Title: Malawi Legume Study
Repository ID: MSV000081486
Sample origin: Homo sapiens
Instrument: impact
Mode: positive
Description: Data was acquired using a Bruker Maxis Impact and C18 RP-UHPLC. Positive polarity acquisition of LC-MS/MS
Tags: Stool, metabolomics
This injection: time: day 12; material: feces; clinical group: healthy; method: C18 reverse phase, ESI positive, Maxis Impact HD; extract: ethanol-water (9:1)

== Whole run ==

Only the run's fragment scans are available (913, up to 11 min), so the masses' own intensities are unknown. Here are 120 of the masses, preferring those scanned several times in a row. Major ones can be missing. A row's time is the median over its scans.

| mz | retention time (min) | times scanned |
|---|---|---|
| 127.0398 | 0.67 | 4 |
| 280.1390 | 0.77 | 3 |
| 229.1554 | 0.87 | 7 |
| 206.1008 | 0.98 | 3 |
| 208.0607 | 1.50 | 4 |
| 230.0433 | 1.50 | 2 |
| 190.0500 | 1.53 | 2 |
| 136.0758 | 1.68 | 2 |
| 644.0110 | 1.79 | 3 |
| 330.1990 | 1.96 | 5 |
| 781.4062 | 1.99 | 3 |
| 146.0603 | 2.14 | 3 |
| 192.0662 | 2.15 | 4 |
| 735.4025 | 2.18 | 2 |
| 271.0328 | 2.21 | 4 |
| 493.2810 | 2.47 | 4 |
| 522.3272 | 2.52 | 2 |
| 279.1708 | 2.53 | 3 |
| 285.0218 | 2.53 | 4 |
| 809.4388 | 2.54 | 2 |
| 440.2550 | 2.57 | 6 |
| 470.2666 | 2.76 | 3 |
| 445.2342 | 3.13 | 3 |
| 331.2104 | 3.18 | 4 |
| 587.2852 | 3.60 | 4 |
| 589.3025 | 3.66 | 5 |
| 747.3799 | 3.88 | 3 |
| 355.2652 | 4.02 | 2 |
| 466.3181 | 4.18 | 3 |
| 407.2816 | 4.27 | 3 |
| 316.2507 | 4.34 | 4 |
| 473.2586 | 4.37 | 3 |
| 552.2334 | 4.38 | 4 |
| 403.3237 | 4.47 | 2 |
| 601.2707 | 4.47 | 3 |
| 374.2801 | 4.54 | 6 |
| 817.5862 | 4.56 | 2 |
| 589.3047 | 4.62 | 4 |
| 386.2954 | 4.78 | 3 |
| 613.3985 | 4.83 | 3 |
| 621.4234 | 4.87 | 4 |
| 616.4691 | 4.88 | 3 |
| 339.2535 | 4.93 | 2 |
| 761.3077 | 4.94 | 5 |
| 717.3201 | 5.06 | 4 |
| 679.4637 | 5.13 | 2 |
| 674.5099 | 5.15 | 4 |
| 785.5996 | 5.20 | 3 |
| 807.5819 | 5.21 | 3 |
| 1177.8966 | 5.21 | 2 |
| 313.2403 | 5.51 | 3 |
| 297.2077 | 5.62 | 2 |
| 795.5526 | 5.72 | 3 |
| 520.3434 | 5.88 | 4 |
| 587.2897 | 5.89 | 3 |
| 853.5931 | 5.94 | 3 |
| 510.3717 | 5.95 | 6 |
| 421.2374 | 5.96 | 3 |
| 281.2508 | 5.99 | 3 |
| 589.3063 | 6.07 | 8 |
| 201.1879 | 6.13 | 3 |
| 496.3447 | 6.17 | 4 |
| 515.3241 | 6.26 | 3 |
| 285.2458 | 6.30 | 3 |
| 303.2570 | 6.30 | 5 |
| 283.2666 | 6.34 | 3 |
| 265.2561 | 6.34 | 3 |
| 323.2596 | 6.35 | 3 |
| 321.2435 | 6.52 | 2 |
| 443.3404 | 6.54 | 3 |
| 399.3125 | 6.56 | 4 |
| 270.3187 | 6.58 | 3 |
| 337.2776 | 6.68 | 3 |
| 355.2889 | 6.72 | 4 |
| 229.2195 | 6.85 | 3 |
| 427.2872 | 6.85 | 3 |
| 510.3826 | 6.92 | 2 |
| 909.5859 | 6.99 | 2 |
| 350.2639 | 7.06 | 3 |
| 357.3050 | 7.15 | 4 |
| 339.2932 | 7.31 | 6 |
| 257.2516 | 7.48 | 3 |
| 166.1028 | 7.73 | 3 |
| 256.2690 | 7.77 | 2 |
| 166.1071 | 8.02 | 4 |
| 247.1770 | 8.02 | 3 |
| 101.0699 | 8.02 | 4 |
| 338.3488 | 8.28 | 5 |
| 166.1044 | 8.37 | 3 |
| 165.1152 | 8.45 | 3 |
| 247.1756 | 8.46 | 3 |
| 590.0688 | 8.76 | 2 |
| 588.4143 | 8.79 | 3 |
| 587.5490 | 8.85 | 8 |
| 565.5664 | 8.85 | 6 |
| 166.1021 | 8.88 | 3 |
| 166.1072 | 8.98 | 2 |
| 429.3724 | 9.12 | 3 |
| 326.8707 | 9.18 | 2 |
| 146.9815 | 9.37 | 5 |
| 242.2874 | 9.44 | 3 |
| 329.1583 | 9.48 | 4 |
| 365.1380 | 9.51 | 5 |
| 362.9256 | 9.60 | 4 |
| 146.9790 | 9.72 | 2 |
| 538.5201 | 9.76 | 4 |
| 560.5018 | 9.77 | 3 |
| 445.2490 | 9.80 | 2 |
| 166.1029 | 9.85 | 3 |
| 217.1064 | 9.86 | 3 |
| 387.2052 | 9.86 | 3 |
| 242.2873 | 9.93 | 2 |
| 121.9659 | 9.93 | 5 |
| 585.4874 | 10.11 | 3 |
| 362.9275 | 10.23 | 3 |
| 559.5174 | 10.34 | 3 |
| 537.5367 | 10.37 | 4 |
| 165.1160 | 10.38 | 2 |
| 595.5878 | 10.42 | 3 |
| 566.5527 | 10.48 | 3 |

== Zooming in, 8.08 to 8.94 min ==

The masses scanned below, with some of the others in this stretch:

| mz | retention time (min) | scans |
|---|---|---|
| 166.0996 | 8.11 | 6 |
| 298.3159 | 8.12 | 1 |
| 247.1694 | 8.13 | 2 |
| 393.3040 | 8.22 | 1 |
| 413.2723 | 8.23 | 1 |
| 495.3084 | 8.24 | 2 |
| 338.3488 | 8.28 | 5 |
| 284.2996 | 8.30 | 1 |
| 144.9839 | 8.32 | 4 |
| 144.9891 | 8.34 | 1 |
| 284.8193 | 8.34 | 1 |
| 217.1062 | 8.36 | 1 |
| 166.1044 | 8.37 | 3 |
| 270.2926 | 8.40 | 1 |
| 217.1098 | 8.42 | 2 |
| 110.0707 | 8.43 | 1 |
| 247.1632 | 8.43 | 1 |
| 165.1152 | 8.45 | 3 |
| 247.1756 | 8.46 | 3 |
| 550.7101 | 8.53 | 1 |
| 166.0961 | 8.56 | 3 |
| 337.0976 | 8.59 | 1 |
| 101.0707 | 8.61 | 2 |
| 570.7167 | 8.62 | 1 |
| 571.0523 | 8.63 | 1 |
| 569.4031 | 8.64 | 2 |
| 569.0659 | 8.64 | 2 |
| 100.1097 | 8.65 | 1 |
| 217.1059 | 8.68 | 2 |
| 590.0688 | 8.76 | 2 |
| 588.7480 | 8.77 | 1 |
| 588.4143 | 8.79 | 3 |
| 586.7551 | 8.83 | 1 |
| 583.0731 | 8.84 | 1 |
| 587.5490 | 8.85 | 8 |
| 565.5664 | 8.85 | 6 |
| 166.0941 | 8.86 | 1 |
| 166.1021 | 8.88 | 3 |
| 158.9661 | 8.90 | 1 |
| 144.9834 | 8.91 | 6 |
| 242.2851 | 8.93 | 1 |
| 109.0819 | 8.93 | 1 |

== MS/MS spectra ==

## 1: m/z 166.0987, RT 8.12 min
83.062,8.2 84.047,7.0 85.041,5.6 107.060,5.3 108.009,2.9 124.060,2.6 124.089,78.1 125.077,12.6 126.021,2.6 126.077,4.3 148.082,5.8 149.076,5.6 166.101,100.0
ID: Precursor loses C2H2O to 124.089. Formula candidates: C8H12N3O+, score 0.58. If right, neutral C8H11N3O, [M+H]+. Under C8H12N3O+: peaks explained: 107.060 C6H7N2+, 83.062 C4H7N2+. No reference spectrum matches.

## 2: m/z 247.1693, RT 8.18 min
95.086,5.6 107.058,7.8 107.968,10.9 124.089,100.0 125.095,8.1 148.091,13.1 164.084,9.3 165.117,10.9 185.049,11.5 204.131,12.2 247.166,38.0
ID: Ion formula probably C16H23O2+.
Fragment ions:
- 95.086 C7H11+
- 125.095 C8H13O+

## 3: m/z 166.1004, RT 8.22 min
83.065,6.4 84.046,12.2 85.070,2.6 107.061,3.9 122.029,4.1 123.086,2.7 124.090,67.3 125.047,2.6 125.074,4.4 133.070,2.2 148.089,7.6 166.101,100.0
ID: Precursor loses H2O to 148.089, C2H2O to 124.090. No confident formula. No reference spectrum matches.

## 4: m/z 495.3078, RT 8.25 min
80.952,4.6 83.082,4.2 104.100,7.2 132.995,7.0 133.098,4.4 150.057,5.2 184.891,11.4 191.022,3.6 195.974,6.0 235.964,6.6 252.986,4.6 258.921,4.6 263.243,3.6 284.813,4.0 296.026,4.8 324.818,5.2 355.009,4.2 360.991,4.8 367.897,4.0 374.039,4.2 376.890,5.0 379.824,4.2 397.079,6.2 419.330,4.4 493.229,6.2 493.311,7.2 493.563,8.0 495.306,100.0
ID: Ion formula probably C29H44NaO5+. This ion alone may not settle the call.

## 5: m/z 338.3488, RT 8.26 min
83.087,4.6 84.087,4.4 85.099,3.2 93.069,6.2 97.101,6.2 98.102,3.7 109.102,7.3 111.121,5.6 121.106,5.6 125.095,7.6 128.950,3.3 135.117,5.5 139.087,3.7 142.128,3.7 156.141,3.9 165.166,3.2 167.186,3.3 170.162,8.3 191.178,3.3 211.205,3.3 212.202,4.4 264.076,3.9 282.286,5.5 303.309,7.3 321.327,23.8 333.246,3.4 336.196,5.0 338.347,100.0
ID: Precursor loses C4H8 to 282.286. Small ions: 135.117 C10H15+, 109.102 C8H13+, 97.101 C7H13+, 83.087 C6H11+. No confident formula. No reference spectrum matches.

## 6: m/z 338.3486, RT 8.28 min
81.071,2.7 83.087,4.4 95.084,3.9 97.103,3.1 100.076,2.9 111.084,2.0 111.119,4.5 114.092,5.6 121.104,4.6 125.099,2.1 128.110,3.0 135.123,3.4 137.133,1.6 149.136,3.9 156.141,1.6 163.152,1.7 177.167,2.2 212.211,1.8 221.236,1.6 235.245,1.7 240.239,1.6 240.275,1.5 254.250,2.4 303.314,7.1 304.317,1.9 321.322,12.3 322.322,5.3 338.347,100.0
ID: Precursor loses NH3 to 321.322. Small ions: 137.133 C10H17+, 114.092 C6H12NO+, 100.076 C5H10NO+, 81.071 C6H9+. No confident formula. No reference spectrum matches.

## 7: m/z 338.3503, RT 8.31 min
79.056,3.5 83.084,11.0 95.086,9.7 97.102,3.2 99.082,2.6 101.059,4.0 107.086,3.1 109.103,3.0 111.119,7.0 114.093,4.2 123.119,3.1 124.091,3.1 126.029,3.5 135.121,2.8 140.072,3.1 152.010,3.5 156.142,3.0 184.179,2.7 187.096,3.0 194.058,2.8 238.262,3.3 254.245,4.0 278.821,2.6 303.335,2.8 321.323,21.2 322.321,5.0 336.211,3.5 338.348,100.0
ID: Precursor loses NH3 to 321.323. Small ions: 114.093 C6H12NO+, 107.086 C8H11+, 99.082 C6H11O+, 97.102 C7H13+, 95.086 C7H11+. No confident formula. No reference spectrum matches.

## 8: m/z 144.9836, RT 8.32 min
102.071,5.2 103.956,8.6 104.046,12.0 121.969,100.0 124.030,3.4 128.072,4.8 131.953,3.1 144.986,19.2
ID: Ion formula probably C5H2N2NaS+. A better scan would help confirm this. Some main peaks are unassigned, so the spectrum may be mixed.

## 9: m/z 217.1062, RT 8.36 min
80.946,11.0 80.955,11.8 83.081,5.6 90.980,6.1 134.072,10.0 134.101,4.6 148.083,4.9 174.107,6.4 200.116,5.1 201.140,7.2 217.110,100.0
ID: Likely inorganic or metal-containing ion. A better scan would help confirm this.

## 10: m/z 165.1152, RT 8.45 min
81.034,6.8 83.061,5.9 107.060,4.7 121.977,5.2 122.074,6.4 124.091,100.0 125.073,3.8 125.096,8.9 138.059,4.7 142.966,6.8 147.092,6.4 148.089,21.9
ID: Precursor loses NH3 to 148.089. Small ions: 83.061 C4H7N2+. No confident formula. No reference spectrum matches.

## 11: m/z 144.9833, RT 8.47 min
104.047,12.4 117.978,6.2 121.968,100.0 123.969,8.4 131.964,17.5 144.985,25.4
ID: Ion formula probably C5H2N2NaS+. The call may need more than this one scan. Some main peaks are unassigned, so the spectrum may be mixed.

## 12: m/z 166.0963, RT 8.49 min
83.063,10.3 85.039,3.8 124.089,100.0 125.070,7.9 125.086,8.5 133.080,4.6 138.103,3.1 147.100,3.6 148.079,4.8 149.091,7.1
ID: Formula candidates: C8H12N3O+, score 0.20. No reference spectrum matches.

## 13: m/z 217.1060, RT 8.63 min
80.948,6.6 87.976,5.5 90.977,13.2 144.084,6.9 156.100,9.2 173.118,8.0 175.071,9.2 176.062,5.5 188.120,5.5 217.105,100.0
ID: Likely inorganic or metal-containing ion. A better scan would help confirm this.

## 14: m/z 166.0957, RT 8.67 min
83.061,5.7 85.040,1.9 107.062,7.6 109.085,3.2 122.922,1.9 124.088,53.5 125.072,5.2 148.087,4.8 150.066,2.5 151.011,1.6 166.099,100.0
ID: Small ions: 83.061 C4H7N2+. Formula candidates: C6H13N3NaO+, score 0.10. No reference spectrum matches.

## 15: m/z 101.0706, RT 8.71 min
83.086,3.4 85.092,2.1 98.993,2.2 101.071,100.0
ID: Ion formula probably C4H9N2O+.

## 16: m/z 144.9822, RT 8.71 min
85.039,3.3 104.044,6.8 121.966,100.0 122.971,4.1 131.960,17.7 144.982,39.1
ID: Likely inorganic or metal-containing ion.

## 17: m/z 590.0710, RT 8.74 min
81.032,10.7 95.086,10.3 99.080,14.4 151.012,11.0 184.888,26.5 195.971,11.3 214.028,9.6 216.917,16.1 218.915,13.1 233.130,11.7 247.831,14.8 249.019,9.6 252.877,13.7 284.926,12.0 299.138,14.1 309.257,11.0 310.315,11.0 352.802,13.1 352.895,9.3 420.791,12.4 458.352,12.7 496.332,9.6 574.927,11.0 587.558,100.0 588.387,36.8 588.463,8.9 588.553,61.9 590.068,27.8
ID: Likely inorganic or metal-containing ion. A better scan would help confirm this.

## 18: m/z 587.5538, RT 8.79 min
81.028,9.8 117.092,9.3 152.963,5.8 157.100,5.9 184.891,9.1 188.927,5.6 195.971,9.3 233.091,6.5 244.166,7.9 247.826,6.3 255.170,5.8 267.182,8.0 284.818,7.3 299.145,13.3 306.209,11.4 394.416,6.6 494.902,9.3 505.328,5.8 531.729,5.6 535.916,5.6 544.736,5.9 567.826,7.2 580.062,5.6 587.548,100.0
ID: Ion formula probably C36H72N2NaO2+. This ion alone may not settle the call.

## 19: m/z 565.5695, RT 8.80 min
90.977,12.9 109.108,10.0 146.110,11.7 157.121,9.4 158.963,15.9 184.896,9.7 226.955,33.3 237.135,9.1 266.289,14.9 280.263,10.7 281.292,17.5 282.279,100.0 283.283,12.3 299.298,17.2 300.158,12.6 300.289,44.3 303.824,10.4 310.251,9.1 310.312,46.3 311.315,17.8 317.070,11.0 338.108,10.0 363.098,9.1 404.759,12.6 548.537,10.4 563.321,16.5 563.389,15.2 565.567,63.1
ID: Ion formula probably C36H73N2O2+. A better scan would help confirm this.

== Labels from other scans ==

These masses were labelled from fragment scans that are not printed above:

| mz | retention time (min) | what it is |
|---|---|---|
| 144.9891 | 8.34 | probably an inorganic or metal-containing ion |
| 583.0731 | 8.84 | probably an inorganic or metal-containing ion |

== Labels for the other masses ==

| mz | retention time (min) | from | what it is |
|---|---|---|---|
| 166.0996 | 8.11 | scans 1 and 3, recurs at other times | unknown (perhaps background, or a peak's tail) |
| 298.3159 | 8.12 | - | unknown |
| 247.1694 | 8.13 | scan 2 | tentatively C16H23O2+ |
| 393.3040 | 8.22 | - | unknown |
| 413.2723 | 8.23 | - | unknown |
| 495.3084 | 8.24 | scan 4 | tentatively C29H44NaO5+ |
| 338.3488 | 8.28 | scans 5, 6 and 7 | unknown |
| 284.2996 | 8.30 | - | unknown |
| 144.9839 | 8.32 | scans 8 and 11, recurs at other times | tentatively C5H2N2NaS+ (the spectrum may be mixed) (perhaps background, or a peak's tail) |
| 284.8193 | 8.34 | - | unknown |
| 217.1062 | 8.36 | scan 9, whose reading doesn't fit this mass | unknown |
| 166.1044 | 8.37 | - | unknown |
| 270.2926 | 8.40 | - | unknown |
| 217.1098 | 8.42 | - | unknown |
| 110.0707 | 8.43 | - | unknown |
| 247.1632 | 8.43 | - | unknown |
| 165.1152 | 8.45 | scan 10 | unknown |
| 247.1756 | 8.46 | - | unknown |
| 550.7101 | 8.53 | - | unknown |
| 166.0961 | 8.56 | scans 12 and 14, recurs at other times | unknown (perhaps background, or a peak's tail) |
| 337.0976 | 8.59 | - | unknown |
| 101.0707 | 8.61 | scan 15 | tentatively C4H9N2O+ |
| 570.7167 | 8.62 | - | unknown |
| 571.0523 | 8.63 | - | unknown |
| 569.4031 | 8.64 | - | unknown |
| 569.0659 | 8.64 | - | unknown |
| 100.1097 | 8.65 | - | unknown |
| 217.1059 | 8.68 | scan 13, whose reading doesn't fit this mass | unknown |
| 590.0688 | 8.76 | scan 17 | probably an inorganic or metal-containing ion |
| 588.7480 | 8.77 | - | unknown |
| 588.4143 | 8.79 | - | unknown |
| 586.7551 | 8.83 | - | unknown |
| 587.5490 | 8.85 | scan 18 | tentatively C36H72N2NaO2+ |
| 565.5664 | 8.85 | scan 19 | tentatively C36H73N2O2+ |
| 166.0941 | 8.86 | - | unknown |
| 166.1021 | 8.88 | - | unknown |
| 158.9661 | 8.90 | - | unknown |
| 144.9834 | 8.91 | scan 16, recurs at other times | probably an inorganic or metal-containing ion (perhaps background, or a peak's tail) |
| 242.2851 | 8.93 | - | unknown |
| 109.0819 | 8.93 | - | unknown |